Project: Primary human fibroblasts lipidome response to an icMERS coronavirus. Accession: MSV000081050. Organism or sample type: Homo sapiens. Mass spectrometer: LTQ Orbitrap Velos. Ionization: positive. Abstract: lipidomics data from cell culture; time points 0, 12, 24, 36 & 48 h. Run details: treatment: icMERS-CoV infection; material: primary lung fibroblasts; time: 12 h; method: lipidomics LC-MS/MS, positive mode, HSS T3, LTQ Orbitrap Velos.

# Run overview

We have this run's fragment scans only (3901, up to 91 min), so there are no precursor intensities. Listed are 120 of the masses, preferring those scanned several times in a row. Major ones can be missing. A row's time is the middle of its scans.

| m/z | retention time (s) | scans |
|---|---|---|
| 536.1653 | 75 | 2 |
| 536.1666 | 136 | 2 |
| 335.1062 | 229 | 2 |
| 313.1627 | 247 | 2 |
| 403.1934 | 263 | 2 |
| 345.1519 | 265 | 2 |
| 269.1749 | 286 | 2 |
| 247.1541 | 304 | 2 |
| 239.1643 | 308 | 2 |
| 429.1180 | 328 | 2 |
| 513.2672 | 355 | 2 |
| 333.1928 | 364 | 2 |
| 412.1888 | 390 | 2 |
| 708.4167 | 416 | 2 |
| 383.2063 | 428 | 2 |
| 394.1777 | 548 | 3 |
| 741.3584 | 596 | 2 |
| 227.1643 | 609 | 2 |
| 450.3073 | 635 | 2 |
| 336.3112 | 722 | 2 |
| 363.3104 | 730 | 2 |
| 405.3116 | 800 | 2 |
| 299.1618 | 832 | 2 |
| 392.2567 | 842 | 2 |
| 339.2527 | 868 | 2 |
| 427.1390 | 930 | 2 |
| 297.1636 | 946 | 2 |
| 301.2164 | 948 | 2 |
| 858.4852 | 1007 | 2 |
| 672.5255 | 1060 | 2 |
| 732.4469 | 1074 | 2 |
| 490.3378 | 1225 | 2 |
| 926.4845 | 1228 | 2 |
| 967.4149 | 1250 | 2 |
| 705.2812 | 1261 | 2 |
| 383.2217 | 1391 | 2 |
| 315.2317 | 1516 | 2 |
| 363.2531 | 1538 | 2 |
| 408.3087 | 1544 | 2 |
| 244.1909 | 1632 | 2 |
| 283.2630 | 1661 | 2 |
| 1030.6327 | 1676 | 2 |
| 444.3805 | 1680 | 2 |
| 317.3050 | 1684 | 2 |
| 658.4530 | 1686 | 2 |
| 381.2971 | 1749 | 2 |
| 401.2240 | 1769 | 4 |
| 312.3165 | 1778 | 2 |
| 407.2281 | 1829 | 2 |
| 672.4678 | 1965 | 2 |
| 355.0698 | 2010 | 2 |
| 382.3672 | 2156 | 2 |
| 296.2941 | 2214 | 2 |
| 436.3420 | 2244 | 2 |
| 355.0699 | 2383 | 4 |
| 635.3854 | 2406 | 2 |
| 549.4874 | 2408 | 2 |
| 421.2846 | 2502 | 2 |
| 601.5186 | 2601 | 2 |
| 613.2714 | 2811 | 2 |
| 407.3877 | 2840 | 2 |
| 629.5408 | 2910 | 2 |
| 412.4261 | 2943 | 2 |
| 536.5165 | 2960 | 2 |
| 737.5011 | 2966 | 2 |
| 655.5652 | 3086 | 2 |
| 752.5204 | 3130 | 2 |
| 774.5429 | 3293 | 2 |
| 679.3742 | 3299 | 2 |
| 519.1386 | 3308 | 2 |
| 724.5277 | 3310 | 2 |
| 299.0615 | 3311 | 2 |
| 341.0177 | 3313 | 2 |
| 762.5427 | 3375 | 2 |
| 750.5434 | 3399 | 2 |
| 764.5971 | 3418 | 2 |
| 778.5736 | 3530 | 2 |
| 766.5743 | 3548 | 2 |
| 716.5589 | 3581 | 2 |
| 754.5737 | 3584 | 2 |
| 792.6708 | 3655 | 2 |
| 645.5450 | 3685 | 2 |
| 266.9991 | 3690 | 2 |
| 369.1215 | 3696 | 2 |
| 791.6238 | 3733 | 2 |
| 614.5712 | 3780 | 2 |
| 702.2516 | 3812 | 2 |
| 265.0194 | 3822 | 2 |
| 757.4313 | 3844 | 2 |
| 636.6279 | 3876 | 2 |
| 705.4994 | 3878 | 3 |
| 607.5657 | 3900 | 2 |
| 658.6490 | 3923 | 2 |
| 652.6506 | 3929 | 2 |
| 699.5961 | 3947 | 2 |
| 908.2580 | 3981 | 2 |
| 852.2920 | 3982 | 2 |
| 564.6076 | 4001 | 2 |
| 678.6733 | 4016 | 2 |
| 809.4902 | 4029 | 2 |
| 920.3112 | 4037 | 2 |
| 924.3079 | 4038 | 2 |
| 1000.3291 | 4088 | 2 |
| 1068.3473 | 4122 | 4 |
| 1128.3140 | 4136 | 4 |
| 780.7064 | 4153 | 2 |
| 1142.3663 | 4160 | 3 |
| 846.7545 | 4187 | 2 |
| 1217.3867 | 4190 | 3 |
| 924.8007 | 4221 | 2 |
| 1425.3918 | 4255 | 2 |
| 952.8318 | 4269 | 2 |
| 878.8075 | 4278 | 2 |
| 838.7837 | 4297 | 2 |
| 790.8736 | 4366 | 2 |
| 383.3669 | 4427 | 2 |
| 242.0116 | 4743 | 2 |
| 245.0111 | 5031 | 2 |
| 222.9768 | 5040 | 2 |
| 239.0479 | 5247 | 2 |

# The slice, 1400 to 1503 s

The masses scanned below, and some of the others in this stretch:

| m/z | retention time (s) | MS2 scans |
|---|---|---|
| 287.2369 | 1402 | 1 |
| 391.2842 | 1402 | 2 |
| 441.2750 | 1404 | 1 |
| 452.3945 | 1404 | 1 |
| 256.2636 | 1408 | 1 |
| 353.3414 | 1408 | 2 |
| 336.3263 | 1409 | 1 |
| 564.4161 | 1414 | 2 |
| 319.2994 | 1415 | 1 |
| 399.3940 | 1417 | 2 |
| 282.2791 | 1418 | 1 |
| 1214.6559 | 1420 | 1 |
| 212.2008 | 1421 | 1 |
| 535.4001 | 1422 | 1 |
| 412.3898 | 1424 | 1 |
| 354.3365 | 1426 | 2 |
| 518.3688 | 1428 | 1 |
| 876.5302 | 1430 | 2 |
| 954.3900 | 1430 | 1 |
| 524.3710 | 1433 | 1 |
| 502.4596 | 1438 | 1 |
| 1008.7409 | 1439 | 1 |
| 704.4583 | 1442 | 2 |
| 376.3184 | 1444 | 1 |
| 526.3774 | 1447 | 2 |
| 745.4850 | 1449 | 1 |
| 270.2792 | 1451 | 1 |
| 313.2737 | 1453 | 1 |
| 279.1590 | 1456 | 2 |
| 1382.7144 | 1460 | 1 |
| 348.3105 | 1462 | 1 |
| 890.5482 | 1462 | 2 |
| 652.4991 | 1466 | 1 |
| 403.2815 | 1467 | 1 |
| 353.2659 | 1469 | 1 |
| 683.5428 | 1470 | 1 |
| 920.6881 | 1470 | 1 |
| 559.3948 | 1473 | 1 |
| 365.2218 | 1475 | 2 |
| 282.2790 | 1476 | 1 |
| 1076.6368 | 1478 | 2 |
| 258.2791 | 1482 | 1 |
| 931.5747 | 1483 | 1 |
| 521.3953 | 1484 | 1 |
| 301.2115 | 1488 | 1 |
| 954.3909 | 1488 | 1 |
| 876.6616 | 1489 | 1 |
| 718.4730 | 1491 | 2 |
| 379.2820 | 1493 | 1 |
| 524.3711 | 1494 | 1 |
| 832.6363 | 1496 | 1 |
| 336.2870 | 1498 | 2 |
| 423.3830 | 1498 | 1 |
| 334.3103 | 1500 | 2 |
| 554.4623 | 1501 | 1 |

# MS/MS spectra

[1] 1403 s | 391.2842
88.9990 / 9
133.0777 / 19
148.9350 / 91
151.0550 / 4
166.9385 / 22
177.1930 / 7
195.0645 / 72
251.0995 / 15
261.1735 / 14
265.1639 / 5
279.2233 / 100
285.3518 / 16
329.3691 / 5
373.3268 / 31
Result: Best ion formula, uncertain: C24H39O4+. Some main peaks are unassigned, so the spectrum may be mixed.

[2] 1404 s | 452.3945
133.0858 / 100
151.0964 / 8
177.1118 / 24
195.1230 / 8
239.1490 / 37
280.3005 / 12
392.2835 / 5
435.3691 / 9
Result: [M+NH4]+ of C24H50O6; a weak lead is CCCCCCCCCCCCCCOCCOCCOCCOCCOCCO or something close to it. Estimated probability 0.52. Likely class: Organooxygen compounds.
Possible structures for C24H50O6 [M+NH4]+ (probability):
34% CCCCCCCCCCCCCCOCCOCCOCCOCCOCCO
66% not listed
Peaks:
m/z 435.3691 C24H51O6+ (loss of NH3)
m/z 239.1490 C10H23O6+
m/z 195.1230 C8H19O5+
m/z 151.0964 C6H15O4+

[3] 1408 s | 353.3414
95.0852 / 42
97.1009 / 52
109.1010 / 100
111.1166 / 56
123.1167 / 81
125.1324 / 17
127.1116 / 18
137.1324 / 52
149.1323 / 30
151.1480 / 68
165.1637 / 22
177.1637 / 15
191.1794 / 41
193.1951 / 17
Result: Likely formula C23H44O2 ([M+H]+, ion C23H45O2+). Estimated probability 0.93.
Peaks:
m/z 193.1951 C14H25+
m/z 191.1794 C14H23+
m/z 177.1637 C13H21+
m/z 165.1637 C12H21+
m/z 151.1480 C11H19+
m/z 149.1323 C11H17+
m/z 137.1324 C10H17+
m/z 127.1116 C8H15O+
m/z 125.1324 C9H17+
m/z 123.1167 C9H15+
m/z 111.1166 C8H15+
m/z 109.1010 C8H13+
m/z 97.1009 C7H13+
m/z 95.0852 C7H11+

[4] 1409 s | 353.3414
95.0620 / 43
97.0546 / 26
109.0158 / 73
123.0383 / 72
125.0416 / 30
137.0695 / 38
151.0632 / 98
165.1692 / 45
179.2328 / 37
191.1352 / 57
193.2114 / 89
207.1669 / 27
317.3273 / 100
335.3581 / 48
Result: Composition C23H45O2+; not identified further. A better scan would help confirm this. Some main peaks are unassigned, so the spectrum may be mixed.

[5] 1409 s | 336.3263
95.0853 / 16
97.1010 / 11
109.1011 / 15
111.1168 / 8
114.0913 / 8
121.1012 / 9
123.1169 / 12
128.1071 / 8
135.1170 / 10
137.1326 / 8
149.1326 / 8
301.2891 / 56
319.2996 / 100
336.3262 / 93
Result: Composition C22H42NO+; not identified further. Estimated probability 0.98.
Peaks:
m/z 336.3262 C22H42NO+ (precursor)
m/z 319.2996 C22H39O+ (loss of NH3)
m/z 301.2891 C22H37+ (loss of H2O + NH3)
m/z 149.1326 C11H17+
m/z 137.1326 C10H17+
m/z 135.1170 C10H15+
m/z 128.1071 C7H14NO+
m/z 123.1169 C9H15+
m/z 121.1012 C9H13+
m/z 114.0913 C6H12NO+
m/z 111.1168 C8H15+
m/z 109.1011 C8H13+
m/z 97.1010 C7H13+
m/z 95.0853 C7H11+

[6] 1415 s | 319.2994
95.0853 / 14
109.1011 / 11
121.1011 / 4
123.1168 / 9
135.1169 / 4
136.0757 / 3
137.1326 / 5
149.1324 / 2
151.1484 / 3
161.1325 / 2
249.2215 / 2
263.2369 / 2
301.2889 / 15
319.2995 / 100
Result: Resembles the [M+H-H2O]+ spectrum of FA 18:2 (m/z 263.2369); the precursor differs by +C4H8. That gives C22H39O+. Reads as C4H8 more (longer chain). Treat the relationship as a lead only.
Peaks:
m/z 319.2995 C22H39O+ (precursor)
m/z 301.2889 C22H37+ (loss of H2O)
m/z 263.2369 C18H31O+ (loss of C4H8)
m/z 161.1325 C12H17+
m/z 151.1484 C11H19+
m/z 149.1324 C11H17+
m/z 137.1326 C10H17+
m/z 135.1169 C10H15+
m/z 123.1168 C9H15+
m/z 121.1011 C9H13+
m/z 109.1011 C8H13+
m/z 95.0853 C7H11+

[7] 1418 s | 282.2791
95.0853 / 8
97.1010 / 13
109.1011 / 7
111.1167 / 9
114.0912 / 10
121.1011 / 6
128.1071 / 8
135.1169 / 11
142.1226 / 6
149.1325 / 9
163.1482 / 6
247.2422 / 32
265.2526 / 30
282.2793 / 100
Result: A weak lead: FA 18:1 amide, C18H35NO, [M+H]+. Estimated probability 0.53.
Peaks:
m/z 282.2793 C18H36NO+ (precursor)
m/z 265.2526 C18H33O+ (loss of NH3)
m/z 247.2422 C18H31+ (loss of H2O + NH3)
m/z 149.1325 C11H17+
m/z 142.1226 C8H16NO+
m/z 135.1169 C10H15+
m/z 128.1071 C7H14NO+
m/z 121.1011 C9H13+
m/z 114.0912 C6H12NO+
m/z 111.1167 C8H15+
m/z 109.1011 C8H13+
m/z 97.1010 C7H13+
m/z 95.0853 C7H11+

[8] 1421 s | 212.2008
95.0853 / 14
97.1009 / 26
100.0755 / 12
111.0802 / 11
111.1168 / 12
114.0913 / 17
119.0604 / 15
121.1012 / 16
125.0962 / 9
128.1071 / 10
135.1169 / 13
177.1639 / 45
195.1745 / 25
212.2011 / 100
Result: Composition C13H26NO+; not identified further. Estimated probability 0.99.
Peaks:
m/z 212.2011 C13H26NO+ (precursor)
m/z 195.1745 C13H23O+ (loss of NH3)
m/z 177.1639 C13H21+ (loss of H2O + NH3)
m/z 135.1169 C10H15+
m/z 128.1071 C7H14NO+ (loss of C6H12)
m/z 125.0962 C8H13O+ (loss of C5H13N)
m/z 114.0913 C6H12NO+ (loss of C7H14)
m/z 111.1168 C8H15+
m/z 111.0802 C7H11O+
m/z 100.0755 C5H10NO+
m/z 97.1009 C7H13+
m/z 95.0853 C7H11+

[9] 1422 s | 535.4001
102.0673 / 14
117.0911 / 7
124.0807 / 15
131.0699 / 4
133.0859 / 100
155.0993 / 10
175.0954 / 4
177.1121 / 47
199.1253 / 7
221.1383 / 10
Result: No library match. Candidate ion formulas, none certain: C32H55O6+ 0.28. Low-mass fragments fit 133.0859 C6H13O3+, 117.0911 C6H13O2+. Possible markers: 133.0859 (polyethylene glycol unit).

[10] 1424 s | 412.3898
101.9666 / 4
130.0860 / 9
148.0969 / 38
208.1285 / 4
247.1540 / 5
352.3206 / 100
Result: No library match. No formula scored well. Low-mass fragments fit 148.0969 C6H14NO3+, 130.0860 C6H12NO2+.

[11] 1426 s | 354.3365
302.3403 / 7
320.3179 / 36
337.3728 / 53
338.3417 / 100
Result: Best ion formula, uncertain: C22H44NO2+.

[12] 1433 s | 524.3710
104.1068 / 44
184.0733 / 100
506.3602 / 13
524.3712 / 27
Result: [M+H]+ of LPC 18:0, C26H54NO7P (rule-based lipid annotation).
Peaks:
m/z 524.3712 C26H55NO7P+ (precursor)
m/z 506.3602 C26H53NO6P+ (loss of H2O)
m/z 184.0733 C5H15NO4P+
m/z 104.1068 C5H14NO+

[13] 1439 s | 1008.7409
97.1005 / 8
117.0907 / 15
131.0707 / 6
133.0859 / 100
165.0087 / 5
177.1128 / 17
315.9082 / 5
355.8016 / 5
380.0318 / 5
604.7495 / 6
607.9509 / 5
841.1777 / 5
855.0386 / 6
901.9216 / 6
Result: Likely formula C50H102O18 ([M+NH4]+, ion C50H106NO18+). Estimated probability 0.87.
Possible structures for C50H102O18 [M+NH4]+ (probability):
52% CCCCCCCCCCCCCCCCOCCOCCOCCOCCOCCOCCOCCOCCOCCOCCOCCOCCOCCOCCOCCOCCOCCO
48% not listed
Peaks:
m/z 177.1128 C8H17O4+
m/z 133.0859 C6H13O3+
m/z 131.0707 C6H11O3+
m/z 117.0907 C6H13O2+
m/z 97.1005 C7H13+

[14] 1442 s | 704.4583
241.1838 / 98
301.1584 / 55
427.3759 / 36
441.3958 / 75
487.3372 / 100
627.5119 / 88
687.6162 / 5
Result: Best ion formula, uncertain: C36H66NO12+. A better scan would help confirm this.

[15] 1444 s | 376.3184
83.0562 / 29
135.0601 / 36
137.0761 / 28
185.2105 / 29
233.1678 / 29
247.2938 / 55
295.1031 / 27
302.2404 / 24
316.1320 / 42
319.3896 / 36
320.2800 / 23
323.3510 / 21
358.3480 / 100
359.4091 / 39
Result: Best ion formula, uncertain: C22H43NNaO2+. This ion alone may not settle the call. Some main peaks are unassigned, so the spectrum may be mixed.

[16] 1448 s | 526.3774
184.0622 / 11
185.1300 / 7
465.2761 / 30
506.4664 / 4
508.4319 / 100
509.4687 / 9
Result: Best ion formula, uncertain: C26H55NO7P+. What was isolated is the M+2 isotope of that ion.

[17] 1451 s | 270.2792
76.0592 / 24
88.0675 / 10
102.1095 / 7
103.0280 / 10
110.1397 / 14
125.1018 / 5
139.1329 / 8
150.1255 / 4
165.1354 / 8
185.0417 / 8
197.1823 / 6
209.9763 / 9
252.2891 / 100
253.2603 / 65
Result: Best ion formula, uncertain: C17H36NO+. A better scan would help confirm this. Some main peaks are unassigned, so the spectrum may be mixed.

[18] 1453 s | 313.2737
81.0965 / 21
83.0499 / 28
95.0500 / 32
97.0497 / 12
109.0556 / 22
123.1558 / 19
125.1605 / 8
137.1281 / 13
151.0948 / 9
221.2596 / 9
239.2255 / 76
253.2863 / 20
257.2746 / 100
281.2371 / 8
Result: Composition C19H37O3+; not identified further. A better scan would help confirm this. Some main peaks are unassigned, so the spectrum may be mixed.

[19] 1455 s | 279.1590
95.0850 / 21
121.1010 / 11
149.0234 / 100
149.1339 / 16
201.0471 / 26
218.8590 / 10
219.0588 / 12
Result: Likely formula C16H22O4 ([M+H]+, ion C16H23O4+). Estimated probability 0.96. Likely class: Benzene and substituted derivatives.
Possible structures for C16H22O4 [M+H]+ (probability):
35% Dibutyl phthalate, CCCCOC(=O)c1ccccc1C(=O)OCCCC
3% Diisobutyl phthalate, CC(C)COC(=O)c1ccccc1C(=O)OCC(C)C
62% not listed
Peaks:
m/z 149.0234 C8H5O3+
m/z 121.1010 C9H13+
m/z 95.0850 C7H11+

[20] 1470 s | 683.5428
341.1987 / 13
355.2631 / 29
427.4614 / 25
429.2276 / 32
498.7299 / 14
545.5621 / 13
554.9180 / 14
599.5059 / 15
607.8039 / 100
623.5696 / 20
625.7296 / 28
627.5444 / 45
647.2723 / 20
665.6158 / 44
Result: Likely inorganic or metal-containing ion. Estimated probability 0.65.

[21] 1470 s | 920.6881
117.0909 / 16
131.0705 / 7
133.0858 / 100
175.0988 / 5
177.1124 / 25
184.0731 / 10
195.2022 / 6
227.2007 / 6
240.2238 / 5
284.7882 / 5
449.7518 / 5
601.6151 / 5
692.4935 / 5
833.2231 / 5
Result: Likely formula C46H94O16 ([M+NH4]+, ion C46H98NO16+). Estimated probability 0.76.
Possible structures for C46H94O16 [M+NH4]+ (probability):
45% CCCCCCCCCCCCCCCCOCCOCCOCCOCCOCCOCCOCCOCCOCCOCCOCCOCCOCCOCCOCCO
55% not listed
Peaks:
m/z 227.2007 C14H27O2+
m/z 177.1124 C8H17O4+
m/z 133.0858 C6H13O3+
m/z 131.0705 C6H11O3+
m/z 117.0909 C6H13O2+

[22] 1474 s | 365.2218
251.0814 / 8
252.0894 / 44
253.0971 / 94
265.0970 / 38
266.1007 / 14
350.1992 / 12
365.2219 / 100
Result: Likely formula C23H28N2O2 ([M+H]+, ion C23H29N2O2+). Estimated probability 0.98. Likely class: Anthracenes.
Possible structures for C23H28N2O2 [M+H]+ (probability):
47% 1-(methylamino)-4-(octylamino)anthracene-9,10-dione, CCCCCCCCNc1ccc(NC)c2c1C(=O)c1ccccc1C2=O
18% 1-(2-ethylhexylamino)-4-(methylamino)anthracene-9,10-dione, CCCCC(CC)CNc1ccc(NC)c2c1C(=O)c1ccccc1C2=O
35% not listed
Peaks:
m/z 365.2219 C23H29N2O2+ (precursor)
m/z 350.1992 C22H26N2O2+•
m/z 265.0970 C16H13N2O2+
m/z 253.0971 C15H13N2O2+
m/z 252.0894 C15H12N2O2+•
m/z 251.0814 C15H11N2O2+

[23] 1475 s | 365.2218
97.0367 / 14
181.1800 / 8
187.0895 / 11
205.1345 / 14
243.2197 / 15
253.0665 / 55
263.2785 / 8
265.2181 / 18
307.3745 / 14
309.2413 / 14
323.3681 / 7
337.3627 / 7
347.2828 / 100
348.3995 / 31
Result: Composition C23H29N2O2+; not identified further. A better scan would help confirm this. Some main peaks are unassigned, so the spectrum may be mixed.

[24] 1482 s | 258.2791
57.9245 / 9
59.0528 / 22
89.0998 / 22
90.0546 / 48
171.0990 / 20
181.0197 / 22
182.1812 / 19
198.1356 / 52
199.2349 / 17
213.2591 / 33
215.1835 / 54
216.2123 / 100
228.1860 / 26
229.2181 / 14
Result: Composition C16H36NO+; not identified further. A better scan would help confirm this. Some main peaks are unassigned, so the spectrum may be mixed.

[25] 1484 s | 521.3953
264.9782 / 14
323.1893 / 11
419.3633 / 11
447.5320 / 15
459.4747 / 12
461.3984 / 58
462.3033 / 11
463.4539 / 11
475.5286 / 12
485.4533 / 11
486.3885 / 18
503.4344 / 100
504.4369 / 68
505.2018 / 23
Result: Best ion formula, uncertain: C30H53N2O5+. A better scan would help confirm this. Some main peaks are unassigned, so the spectrum may be mixed.

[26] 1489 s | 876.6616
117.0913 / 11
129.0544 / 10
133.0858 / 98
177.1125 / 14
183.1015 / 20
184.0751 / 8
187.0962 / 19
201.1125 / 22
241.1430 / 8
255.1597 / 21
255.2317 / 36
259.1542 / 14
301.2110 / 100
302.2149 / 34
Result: Likely formula C44H90O15 ([M+NH4]+, ion C44H94NO15+). Estimated probability 0.78. Likely class: Organooxygen compounds. A better scan would help confirm this.
Possible structures for C44H90O15 [M+NH4]+ (probability):
35% CCCCCCCCCCCCCCCCOCCOCCOCCOCCOCCOCCOCCOCCOCCOCCOCCOCCOCCOCCO
65% not listed
Peaks:
m/z 259.1542 C13H23O5+
m/z 255.2317 C16H31O2+
m/z 255.1597 C14H23O4+
m/z 241.1430 C13H21O4+
m/z 201.1125 C10H17O4+
m/z 187.0962 C9H15O4+
m/z 184.0751 C12H10NO+
m/z 183.1015 C10H15O3+
m/z 177.1125 C8H17O4+
m/z 133.0858 C6H13O3+
m/z 129.0544 C6H9O3+
m/z 117.0913 C6H13O2+

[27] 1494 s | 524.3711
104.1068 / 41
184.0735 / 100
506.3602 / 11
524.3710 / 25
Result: LPC 18:0, C26H54NO7P, [M+H]+; lysophosphatidylcholine by its class-specific fragments. The spectrum gives chain length, not branching or attachment site.
Peaks:
m/z 524.3710 C26H55NO7P+ (precursor)
m/z 506.3602 C26H53NO6P+ (loss of H2O)
m/z 184.0735 C5H15NO4P+
m/z 104.1068 C5H14NO+

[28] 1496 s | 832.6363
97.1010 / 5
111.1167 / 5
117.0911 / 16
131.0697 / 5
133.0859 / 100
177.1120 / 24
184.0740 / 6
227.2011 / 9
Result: [M+NH4]+ of C42H86O14; a weak lead is CCCCCCCCCCCCCCCCOCCOCCOCCOCCOCCOCCOCCOCCOCCOCCOCCOCCOCCO or something close to it. Estimated probability 0.52. Likely class: Organooxygen compounds.
Possible structures for C42H86O14 [M+NH4]+ (probability):
47% CCCCCCCCCCCCCCCCOCCOCCOCCOCCOCCOCCOCCOCCOCCOCCOCCOCCOCCO
53% not listed
Peaks:
m/z 227.2011 C14H27O2+
m/z 177.1120 C8H17O4+
m/z 133.0859 C6H13O3+
m/z 131.0697 C6H11O3+
m/z 117.0911 C6H13O2+
m/z 111.1167 C8H15+
m/z 97.1010 C7H13+

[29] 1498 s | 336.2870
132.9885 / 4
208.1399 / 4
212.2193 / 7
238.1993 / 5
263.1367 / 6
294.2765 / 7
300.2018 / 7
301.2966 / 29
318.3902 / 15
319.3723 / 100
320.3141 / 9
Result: Composition C19H39NNaO2+; not identified further. This ion alone may not settle the call. Some main peaks are unassigned, so the spectrum may be mixed.

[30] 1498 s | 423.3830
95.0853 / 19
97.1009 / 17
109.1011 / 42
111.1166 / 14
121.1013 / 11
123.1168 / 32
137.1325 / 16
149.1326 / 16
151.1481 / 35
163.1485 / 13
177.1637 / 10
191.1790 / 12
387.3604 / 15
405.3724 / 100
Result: Composition C27H51O3+; not identified further. Estimated probability 0.93.
Peaks:
m/z 405.3724 C27H49O2+ (loss of H2O)
m/z 387.3604 C27H47O+ (loss of 2 H2O)
m/z 191.1790 C14H23+
m/z 177.1637 C13H21+
m/z 163.1485 C12H19+
m/z 151.1481 C11H19+
m/z 149.1326 C11H17+
m/z 137.1325 C10H17+
m/z 123.1168 C9H15+
m/z 121.1013 C9H13+
m/z 111.1166 C8H15+
m/z 109.1011 C8H13+
m/z 97.1009 C7H13+
m/z 95.0853 C7H11+

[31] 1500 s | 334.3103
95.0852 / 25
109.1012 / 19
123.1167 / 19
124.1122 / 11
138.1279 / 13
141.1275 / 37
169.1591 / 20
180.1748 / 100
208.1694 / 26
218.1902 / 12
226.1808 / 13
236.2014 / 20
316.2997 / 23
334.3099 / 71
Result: Composition C22H40NO+; not identified further. Estimated probability 0.96.
Peaks:
m/z 334.3099 C22H40NO+ (precursor)
m/z 316.2997 C22H38N+ (loss of H2O)
m/z 236.2014 C15H26NO+ (loss of C7H14)
m/z 218.1902 C15H24N+
m/z 208.1694 C13H22NO+
m/z 180.1748 C12H22N+
m/z 169.1591 C11H21O+
m/z 141.1275 C9H17O+
m/z 138.1279 C9H16N+
m/z 124.1122 C8H14N+
m/z 123.1167 C9H15+
m/z 109.1012 C8H13+
m/z 95.0852 C7H11+

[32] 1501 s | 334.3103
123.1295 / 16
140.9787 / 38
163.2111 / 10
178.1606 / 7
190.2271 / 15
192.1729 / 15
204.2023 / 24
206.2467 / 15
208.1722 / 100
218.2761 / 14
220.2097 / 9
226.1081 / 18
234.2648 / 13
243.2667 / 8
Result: Composition C22H40NO+; not identified further. A better scan would help confirm this. Some main peaks are unassigned, so the spectrum may be mixed.

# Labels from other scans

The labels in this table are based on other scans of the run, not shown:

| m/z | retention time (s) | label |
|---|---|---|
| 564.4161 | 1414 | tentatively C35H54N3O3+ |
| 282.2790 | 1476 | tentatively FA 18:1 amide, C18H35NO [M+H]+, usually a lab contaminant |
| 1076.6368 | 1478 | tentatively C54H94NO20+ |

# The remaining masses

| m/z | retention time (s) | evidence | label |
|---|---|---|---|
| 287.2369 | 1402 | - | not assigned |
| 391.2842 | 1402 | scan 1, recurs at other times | tentatively C24H39O4+ (the spectrum may be mixed) (perhaps background, or a peak's tail) |
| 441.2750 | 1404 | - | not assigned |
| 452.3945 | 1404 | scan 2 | tentatively CCCCCCCCCCCCCCOCCOCCOCCOCCOCCO or an isomer, C24H50O6 [M+NH4]+, usually a lab contaminant |
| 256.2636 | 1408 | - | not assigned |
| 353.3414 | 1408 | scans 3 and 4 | probably C23H44O2 [M+H]+ |
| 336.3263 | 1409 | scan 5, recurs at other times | C22H42NO+ (perhaps background, or a peak's tail) |
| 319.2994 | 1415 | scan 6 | C22H39O+ |
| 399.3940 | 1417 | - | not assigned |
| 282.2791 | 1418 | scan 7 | tentatively FA 18:1 amide, C18H35NO [M+H]+, usually a lab contaminant |
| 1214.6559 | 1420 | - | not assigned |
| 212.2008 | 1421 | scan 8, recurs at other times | C13H26NO+ (perhaps background, or a peak's tail) |
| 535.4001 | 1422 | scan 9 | not assigned |
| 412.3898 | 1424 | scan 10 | not assigned |
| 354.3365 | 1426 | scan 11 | tentatively C22H44NO2+ |
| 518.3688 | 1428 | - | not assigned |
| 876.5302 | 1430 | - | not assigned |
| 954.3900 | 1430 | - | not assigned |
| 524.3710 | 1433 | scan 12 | LPC 18:0, C26H54NO7P [M+H]+ |
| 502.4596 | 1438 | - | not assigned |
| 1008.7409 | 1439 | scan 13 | probably C50H102O18 [M+NH4]+ |
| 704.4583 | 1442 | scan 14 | tentatively C36H66NO12+ |
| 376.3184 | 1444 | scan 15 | tentatively C22H43NNaO2+ (the spectrum may be mixed) |
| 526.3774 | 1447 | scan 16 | perhaps an isotope peak of C26H55NO7P+ |
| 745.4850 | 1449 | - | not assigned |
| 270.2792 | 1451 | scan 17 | tentatively C17H36NO+ (the spectrum may be mixed) |
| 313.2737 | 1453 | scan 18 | probably C19H37O3+ (the spectrum may be mixed) |
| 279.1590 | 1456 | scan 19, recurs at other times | probably C16H22O4 [M+H]+ (perhaps background, or a peak's tail) |
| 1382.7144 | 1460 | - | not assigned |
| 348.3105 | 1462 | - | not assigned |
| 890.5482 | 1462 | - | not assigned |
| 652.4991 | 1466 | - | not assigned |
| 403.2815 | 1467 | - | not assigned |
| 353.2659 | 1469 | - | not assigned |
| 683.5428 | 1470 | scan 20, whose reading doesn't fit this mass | not assigned |
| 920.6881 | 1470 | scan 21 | probably C46H94O16 [M+NH4]+ |
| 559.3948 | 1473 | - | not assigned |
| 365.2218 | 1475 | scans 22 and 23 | probably C23H28N2O2 [M+H]+ |
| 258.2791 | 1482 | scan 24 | probably C16H36NO+ (the spectrum may be mixed) |
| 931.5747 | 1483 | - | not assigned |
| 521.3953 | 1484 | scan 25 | tentatively C30H53N2O5+ (the spectrum may be mixed) |
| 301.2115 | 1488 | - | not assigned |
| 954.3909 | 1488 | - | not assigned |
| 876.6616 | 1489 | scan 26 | probably C44H90O15 [M+NH4]+ |
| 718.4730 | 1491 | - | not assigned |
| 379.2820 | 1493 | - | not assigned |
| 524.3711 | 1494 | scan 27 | LPC 18:0, C26H54NO7P [M+H]+ |
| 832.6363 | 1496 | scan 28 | tentatively CCCCCCCCCCCCCCCCOCCOCCOCCOCCOCCOCCOCCOCCOCCOCCOCCOCCOCCO or an isomer, C42H86O14 [M+NH4]+, usually a lab contaminant |
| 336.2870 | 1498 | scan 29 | probably C19H39NNaO2+ (the spectrum may be mixed) |
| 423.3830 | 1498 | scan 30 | C27H51O3+ |
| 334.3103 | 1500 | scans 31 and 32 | C22H40NO+ |
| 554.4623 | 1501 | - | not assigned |